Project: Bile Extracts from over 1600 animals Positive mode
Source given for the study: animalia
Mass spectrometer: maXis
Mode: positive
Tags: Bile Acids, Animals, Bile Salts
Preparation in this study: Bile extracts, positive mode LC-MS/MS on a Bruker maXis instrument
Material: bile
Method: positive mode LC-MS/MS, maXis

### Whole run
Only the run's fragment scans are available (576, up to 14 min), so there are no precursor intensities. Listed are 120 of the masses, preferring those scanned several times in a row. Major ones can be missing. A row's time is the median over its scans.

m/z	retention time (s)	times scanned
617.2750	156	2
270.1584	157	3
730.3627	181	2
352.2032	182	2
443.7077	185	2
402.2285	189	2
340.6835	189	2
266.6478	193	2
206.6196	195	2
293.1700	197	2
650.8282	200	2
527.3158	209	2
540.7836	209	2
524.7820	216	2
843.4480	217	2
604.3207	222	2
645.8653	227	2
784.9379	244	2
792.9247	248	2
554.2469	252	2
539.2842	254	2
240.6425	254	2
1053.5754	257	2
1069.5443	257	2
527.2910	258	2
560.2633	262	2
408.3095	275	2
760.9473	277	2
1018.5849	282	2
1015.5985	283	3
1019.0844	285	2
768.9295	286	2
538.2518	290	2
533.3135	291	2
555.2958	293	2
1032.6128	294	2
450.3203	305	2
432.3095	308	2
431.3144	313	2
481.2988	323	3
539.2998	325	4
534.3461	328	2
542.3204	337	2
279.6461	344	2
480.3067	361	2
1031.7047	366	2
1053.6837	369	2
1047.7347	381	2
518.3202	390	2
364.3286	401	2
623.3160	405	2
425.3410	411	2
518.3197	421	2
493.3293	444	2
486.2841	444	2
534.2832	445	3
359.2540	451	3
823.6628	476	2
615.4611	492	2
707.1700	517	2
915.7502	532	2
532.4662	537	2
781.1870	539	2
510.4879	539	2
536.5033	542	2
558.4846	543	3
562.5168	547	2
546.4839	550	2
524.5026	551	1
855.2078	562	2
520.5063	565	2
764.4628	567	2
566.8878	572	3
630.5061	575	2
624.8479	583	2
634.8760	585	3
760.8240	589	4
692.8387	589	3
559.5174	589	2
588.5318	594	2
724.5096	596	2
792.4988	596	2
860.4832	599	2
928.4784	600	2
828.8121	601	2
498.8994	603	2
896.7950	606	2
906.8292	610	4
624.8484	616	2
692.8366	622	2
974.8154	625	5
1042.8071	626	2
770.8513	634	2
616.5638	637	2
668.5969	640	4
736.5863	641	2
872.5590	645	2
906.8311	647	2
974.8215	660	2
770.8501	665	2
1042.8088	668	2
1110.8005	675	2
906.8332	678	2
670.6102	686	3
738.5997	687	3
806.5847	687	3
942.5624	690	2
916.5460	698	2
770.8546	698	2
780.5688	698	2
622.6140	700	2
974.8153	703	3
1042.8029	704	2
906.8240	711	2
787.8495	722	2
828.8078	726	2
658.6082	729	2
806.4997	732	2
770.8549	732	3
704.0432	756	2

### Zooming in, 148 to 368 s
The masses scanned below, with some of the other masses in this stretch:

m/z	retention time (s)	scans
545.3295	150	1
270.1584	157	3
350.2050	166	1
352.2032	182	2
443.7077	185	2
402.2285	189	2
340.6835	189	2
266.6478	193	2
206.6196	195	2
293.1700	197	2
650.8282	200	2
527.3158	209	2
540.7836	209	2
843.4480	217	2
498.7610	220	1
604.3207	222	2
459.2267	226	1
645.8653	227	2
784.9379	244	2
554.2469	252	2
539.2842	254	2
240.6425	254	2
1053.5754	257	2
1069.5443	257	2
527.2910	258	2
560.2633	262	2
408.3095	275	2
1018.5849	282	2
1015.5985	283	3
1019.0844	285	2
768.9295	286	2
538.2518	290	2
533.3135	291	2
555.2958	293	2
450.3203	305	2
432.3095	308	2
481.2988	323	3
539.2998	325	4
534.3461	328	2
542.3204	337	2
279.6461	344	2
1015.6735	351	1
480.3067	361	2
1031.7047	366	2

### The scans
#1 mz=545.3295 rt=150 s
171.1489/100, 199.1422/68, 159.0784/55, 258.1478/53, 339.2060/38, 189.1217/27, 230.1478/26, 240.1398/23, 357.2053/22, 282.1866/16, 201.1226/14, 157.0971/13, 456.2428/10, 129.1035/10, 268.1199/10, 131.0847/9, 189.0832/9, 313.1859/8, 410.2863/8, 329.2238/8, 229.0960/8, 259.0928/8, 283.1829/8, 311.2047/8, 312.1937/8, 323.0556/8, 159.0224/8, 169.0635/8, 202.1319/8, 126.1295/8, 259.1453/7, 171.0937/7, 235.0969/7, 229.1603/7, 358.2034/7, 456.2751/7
Ion formula probably C24H45N6O8+. This scan alone may not settle the call. (p = 0.64).
Peak formulas, by exact mass: 126.1295: C8H16N+ | 129.1035: C6H13N2O+ | 131.0847: C10H11+ | 157.0971: C7H13N2O2+ | 171.1489: C9H19N2O+ | 201.1226: C9H17N2O3+ | 229.0960: C13H13N2O2+ | 229.1603: C16H21O+ | 230.1478: C10H20N3O3+ | 240.1398: C16H18NO+ | 258.1478: C16H20NO2+ | 282.1866: C19H24NO+ | 312.1937: C15H26N3O4+ | 358.2034: C21H28NO4+ | 456.2428: C20H34N5O7+ loss of C4H11NO | 456.2751: C22H38N3O7+ loss of C2H7N3O

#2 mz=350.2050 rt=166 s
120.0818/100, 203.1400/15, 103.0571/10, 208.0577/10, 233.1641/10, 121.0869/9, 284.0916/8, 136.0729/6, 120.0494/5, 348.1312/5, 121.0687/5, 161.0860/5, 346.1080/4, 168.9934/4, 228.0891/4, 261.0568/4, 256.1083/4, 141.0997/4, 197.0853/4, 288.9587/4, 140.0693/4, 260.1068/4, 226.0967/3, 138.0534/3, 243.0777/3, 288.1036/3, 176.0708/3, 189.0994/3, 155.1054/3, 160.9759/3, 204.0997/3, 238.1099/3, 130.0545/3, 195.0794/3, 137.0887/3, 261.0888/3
C18H28N3O4+; most likely C18H27N3O4 as [M+H]+. No structure assigned. (p = 0.88). Likely class: Carboxylic acids and derivatives.
Peak formulas, by exact mass: 120.0818: C8H10N+ | 203.1400: C9H19N2O3+ | 233.1641: C14H21N2O+
Ranked candidates for C18H27N3O4 [M+H]+: 23% Phe-Ala-Ile, CCC(C)C(NC(=O)C(C)NC(=O)C(N)Cc1ccccc1)C(=O)O | 5% Phe-Leu-Ala, CC(C)CC(NC(=O)C(N)Cc1ccccc1)C(=O)NC(C)C(=O)O | 5% Phe-Ile-Ala, CCC(C)C(NC(=O)C(N)Cc1ccccc1)C(=O)NC(C)C(=O)O | 67% none of these

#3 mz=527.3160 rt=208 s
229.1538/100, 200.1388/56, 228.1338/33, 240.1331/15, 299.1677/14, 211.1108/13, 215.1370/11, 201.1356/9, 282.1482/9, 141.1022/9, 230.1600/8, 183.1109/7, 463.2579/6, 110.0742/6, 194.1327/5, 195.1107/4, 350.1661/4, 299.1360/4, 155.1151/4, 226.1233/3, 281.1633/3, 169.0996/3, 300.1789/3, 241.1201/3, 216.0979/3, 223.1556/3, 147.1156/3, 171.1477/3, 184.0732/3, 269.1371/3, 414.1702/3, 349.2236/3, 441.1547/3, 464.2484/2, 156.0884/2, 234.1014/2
C24H43N6O7+; most likely C24H42N6O7 as [M+H]+. No structure assigned. (p = 0.93). Likely class: Polypeptides.
Peak formulas, by exact mass: 141.1022: C7H13N2O+ | 200.1388: C9H18N3O2+ | 201.1356: C8H17N4O2+ | 211.1108: C15H15O+ | 228.1338: C10H18N3O3+ | 229.1538: C11H21N2O3+ | 240.1331: C11H18N3O3+ | 282.1482: C18H20NO2+ | 299.1360: C12H19N4O5+ | 299.1677: C8H23N6O6+ | 350.1661: C12H24N5O7+ | 463.2579: C23H35N4O6+
Ranked candidates for C24H42N6O7 [M+H]+: 5% CC(C)CC(NC(=O)C1CCCN1C(=O)C(C)NC(=O)C(CC(C)C)NC(=O)C(N)CC(N)=O)C(=O)O (in silico) | 5% CCC(C)C(NC(=O)C1CCCN1C(=O)C(C)NC(=O)C(CC(C)C)NC(=O)C(N)CC(N)=O)C(=O)O (in silico) | 90% none of these

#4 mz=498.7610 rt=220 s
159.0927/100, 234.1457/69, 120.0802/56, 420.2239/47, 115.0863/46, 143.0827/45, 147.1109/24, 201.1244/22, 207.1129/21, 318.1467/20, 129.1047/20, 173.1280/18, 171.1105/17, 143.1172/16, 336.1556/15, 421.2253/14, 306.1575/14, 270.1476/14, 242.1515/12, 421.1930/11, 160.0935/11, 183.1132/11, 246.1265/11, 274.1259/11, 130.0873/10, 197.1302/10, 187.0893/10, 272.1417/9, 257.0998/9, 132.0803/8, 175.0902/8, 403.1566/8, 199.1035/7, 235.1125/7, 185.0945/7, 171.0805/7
By mass alone: 147.1109 C6H15N2O2+, 115.0863 C5H11N2O+. No formula scored well. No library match.

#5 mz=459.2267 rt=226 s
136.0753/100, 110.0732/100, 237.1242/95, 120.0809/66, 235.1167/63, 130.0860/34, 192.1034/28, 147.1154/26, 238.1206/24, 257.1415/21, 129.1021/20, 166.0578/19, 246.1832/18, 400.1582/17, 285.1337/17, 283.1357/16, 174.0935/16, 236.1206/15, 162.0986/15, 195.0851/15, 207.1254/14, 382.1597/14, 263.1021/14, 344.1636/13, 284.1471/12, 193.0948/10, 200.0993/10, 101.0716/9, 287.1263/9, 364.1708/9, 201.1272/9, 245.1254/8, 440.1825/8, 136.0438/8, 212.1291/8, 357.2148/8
Precursor loses C3H9N to 400.1582. By mass alone: 101.0716 C4H9N2O+. No formula scored well. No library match.

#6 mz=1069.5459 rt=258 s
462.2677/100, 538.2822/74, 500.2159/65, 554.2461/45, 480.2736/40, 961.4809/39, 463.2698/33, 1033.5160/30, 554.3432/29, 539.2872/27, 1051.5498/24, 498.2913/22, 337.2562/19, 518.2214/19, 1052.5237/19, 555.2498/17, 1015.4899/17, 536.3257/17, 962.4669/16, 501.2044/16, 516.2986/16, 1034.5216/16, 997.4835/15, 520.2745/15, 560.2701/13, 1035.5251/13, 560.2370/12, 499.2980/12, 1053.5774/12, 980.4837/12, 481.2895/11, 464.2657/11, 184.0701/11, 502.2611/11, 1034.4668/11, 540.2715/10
Ion formula C52H90KN2O14S2+; adduct and structure open. Another ion of the same compound would help confirm this. (p = 0.92).
Peak formulas, by exact mass: 980.4837: C52H79KNO10S2+ | 1033.5160: C52H86KN2O12S2+ loss of 2 H2O | 1052.5237: C52H87KNO14S2+ loss of NH3

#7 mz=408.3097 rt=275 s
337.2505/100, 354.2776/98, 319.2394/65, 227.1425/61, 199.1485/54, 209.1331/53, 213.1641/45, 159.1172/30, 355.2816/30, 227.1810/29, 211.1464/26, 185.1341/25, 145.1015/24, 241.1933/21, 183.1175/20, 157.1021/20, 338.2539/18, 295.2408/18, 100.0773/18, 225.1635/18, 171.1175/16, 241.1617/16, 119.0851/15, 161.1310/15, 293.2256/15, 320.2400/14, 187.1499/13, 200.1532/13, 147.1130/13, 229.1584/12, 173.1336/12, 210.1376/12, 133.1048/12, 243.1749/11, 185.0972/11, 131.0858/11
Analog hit: glycocholic acid | CC(CCC(=O)NCC(=O)O)C1CCC2C3C(O)CC4CC(O)CCC4(C)C3CC(O)C12C | [M+H]+ | delta -58.0055 | -C2H2O2. That gives C24H41NO4 ([M+H]+). The scaffold is a hypothesis.
Peak formulas, by exact mass: 100.0773: C5H10NO+ | 119.0851: C9H11+ | 131.0858: C10H11+ | 145.1015: C11H13+ | 157.1021: C12H13+ | 159.1172: C12H15+ | 161.1310: C12H17+ | 171.1175: C13H15+ | 173.1336: C13H17+ | 183.1175: C14H15+ | 185.1341: C14H17+ | 199.1485: C15H19+ | 209.1331: C16H17+ | 211.1464: C16H19+ | 213.1641: C16H21+ | 293.2256: C22H29+ | 295.2408: C22H31+ | 319.2394: C24H31+ | 337.2505: C24H33O+ | 354.2776: C24H36NO+ loss of 3 H2O

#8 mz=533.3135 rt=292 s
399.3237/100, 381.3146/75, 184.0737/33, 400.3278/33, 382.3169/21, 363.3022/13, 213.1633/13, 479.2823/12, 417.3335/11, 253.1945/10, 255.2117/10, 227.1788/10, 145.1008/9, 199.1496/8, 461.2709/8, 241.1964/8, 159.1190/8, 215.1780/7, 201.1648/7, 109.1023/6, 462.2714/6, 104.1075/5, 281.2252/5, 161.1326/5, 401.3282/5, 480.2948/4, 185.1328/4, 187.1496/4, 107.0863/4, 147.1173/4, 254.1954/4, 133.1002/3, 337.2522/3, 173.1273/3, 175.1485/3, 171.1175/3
Level 2: C27H48O8S | [M+H]+ | CC(CCCC(C)(O)COS(=O)(=O)O)C1CCC2C3C(O)CC4CC(O)CCC4(C)C3CC(O)C12C. (Lipids and lipid-like molecules / Steroids and steroid derivatives).
Peak formulas, by exact mass: 107.0863: C8H11+ | 109.1023: C8H13+ | 133.1002: C10H13+ | 145.1008: C11H13+ | 147.1173: C11H15+ | 159.1190: C9H19S+ | 161.1326: C12H17+ | 171.1175: C13H15+ | 175.1485: C13H19+ | 185.1328: C14H17+ | 213.1633: C16H21+ | 215.1780: C16H23+ | 227.1788: C17H23+ | 253.1945: C19H25+ | 281.2252: C21H29+ | 381.3146: C24H45OS+ | 461.2709: C27H41O4S+ | 479.2823: C27H43O5S+ loss of 3 H2O

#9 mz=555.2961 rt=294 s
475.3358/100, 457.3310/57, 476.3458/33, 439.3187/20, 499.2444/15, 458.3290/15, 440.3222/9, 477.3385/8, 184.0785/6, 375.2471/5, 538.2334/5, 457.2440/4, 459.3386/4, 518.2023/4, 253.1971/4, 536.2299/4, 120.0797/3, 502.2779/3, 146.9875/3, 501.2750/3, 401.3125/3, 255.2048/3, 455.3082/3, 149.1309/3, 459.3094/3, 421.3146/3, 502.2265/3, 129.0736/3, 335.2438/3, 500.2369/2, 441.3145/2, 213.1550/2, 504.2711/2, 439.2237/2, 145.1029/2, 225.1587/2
Comes out with scan 8, and the two masses fit one molecule, C27H48O8S, as [M+H]+ there and [M+Na]+ here. So this ion is probably C27H48NaO8S+.
Peak formulas, by exact mass: 375.2471: C21H36NaO4+ | 457.3310: C27H46NaO4+ loss of H2O4S | 475.3358: C27H48NaO5+ loss of SO3

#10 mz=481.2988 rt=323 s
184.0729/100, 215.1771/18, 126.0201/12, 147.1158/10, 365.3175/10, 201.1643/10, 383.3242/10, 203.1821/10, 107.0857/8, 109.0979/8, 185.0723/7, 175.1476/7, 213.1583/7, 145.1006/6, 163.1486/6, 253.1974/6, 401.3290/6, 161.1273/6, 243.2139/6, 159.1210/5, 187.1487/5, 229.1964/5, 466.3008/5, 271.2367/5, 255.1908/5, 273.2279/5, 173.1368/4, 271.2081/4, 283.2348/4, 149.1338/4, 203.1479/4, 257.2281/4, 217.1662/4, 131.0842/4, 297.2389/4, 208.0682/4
Precursor loses H3PO4 to 383.3242. By mass alone: 163.1486 C12H19+. No formula scored well. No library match.

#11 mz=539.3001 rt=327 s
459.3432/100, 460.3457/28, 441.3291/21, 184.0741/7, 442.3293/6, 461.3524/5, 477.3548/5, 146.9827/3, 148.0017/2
C27H48NaO7S+; most likely C27H48O7S as [M+Na]+. No structure assigned. (p = 0.95). Likely class: Steroids and steroid derivatives.
Peak formulas, by exact mass: 441.3291: C27H46NaO3+ loss of H2O4S | 459.3432: C27H48NaO4+ loss of SO3

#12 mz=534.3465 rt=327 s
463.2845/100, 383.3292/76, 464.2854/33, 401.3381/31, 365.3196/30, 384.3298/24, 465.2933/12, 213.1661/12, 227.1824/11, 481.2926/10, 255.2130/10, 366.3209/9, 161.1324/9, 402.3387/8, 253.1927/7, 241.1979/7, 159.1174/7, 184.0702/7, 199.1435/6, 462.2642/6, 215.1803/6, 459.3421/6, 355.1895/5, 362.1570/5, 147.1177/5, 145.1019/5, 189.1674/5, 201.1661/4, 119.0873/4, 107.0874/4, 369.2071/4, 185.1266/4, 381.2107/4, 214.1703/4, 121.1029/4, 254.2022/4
Elutes with scan 11, and together they fit one molecule, C27H48O7S, as [M+Na]+ there and [M+NH4]+ here. That would make the ion C27H52NO7S+.
Peak formulas, by exact mass: 145.1019: C11H13+ | 147.1177: C11H15+ | 159.1174: C12H15+ | 161.1324: C12H17+ | 189.1674: C11H25S+ | 227.1824: C14H27S+ | 241.1979: C15H29S+ | 253.1927: C19H25+ | 365.3196: C24H45S+ | 463.2845: C27H43O4S+ | 465.2933: C23H45O7S+ loss of C4H7N | 481.2926: C27H45O5S+ loss of 2 H2O + NH3

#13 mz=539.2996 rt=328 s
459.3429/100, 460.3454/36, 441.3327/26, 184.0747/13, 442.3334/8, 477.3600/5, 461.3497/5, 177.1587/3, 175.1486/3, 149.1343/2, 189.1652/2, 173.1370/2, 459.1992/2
C27H48NaO7S+; most likely C27H48O7S as [M+Na]+. No structure assigned. (p = 0.95). Likely class: Steroids and steroid derivatives.
Peak formulas, by exact mass: 441.3327: C27H46NaO3+ loss of H2O4S | 459.3429: C27H48NaO4+ loss of SO3

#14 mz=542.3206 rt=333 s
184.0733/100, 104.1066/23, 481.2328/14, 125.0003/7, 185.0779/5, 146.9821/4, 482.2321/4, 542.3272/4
Likely the lipid LPC 20:5 (C28H48NO7P, [M+H]+). (p = 0.81).
Peak formulas, by exact mass: 104.1066: C5H14NO+ | 125.0003: C2H6O4P+ | 184.0733: C5H15NO4P+ | 542.3272: C28H49NO7P+ (precursor)

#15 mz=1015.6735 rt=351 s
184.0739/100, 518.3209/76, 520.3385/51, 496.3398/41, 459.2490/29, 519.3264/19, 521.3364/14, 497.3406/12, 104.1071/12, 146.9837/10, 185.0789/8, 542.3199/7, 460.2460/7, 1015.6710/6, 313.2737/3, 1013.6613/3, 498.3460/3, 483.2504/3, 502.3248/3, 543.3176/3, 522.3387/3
A weak lead: LPC 17:1, C25H50NO7P, [2M+H]+. Another ion of the same compound would help confirm this. (p = 0.54).
Peak formulas, by exact mass: 104.1071: C5H14NO+ | 146.9837: C4H4O4P+ | 1015.6710: C50H101N2O14P2+ (precursor)

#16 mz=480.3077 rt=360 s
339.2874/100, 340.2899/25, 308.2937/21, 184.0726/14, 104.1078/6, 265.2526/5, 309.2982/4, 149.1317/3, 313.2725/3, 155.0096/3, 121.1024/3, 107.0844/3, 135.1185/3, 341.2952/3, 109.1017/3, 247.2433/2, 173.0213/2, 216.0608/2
Ion formula C23H47NO7P+; adduct and structure open. (p = 1.00). Likely class: Glycerophospholipids.
Peak formulas, by exact mass: 104.1078: C5H14NO+ | 184.0726: C5H15NO4P+ | 265.2526: C18H33O+ | 308.2937: C20H38NO+ | 339.2874: C21H39O3+

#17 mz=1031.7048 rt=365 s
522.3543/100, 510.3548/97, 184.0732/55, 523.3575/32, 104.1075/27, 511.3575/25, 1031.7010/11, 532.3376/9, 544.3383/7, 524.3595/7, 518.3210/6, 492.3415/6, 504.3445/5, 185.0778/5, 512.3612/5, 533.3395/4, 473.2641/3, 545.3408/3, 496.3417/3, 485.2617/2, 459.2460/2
Ion formula probably C49H106N2NaO14P2+. Another ion of the same compound would help confirm this. (p = 0.68).
Peak formulas, by exact mass: 104.1075: C5H14NO+ | 1031.7010: C49H106N2NaO14P2+ (precursor)

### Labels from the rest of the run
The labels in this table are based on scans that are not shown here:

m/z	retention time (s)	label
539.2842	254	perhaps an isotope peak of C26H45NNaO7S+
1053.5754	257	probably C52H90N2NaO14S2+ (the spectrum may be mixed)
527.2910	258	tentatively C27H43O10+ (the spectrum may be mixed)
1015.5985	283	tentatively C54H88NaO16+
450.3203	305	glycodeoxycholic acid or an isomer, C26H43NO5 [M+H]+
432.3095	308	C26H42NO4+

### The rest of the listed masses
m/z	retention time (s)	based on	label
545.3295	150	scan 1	tentatively C24H45N6O8+
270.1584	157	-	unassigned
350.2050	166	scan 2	probably C18H27N3O4 [M+H]+
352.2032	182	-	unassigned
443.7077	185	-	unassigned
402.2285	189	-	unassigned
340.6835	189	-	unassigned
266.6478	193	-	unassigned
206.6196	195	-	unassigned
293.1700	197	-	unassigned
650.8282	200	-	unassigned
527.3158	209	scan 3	probably C24H42N6O7 [M+H]+
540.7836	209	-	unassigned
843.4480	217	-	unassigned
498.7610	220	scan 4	unassigned
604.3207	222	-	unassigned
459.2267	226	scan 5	unassigned
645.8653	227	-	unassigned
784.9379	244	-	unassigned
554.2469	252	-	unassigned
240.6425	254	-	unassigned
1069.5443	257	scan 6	probably C52H90KN2O14S2+
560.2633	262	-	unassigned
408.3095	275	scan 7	probably C24H41NO4 [M+H]+
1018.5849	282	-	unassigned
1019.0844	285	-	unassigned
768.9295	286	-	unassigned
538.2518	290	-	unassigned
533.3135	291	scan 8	putatively CC(CCCC(C)(O)COS(=O)(=O)O)C1CCC2C3C(O)CC4CC(O)CCC4(C)C3CC(O)C12C, C27H48O8S [M+H]+
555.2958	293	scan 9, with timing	probably [M+Na]+ of the molecule that gives 533.3135 (C27H48O8S)
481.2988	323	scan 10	unassigned
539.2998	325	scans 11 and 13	probably C27H48O7S [M+Na]+
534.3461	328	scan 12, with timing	probably [M+NH4]+ of the molecule that gives 539.2998 (C27H48O7S)
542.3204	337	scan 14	likely LPC 20:5, C28H48NO7P [M+H]+
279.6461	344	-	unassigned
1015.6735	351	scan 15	tentatively LPC 17:1, C25H50NO7P [2M+H]+
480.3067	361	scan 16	C23H47NO7P+
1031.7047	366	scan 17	tentatively C49H106N2NaO14P2+

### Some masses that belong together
- At 291 s, 2 masses probably come from one molecule, putatively CC(CCCC(C)(O)COS(=O)(=O)O)C1CCC2C3C(O)CC4CC(O)CCC4(C)C3CC(O)C12C (C27H48O8S): 533.3135 [M+H]+ and 555.2958 [M+Na]+.
- At 325 s, 2 masses probably come from one molecule, C27H48O7S: 539.2998 [M+Na]+ and 534.3461 [M+NH4]+.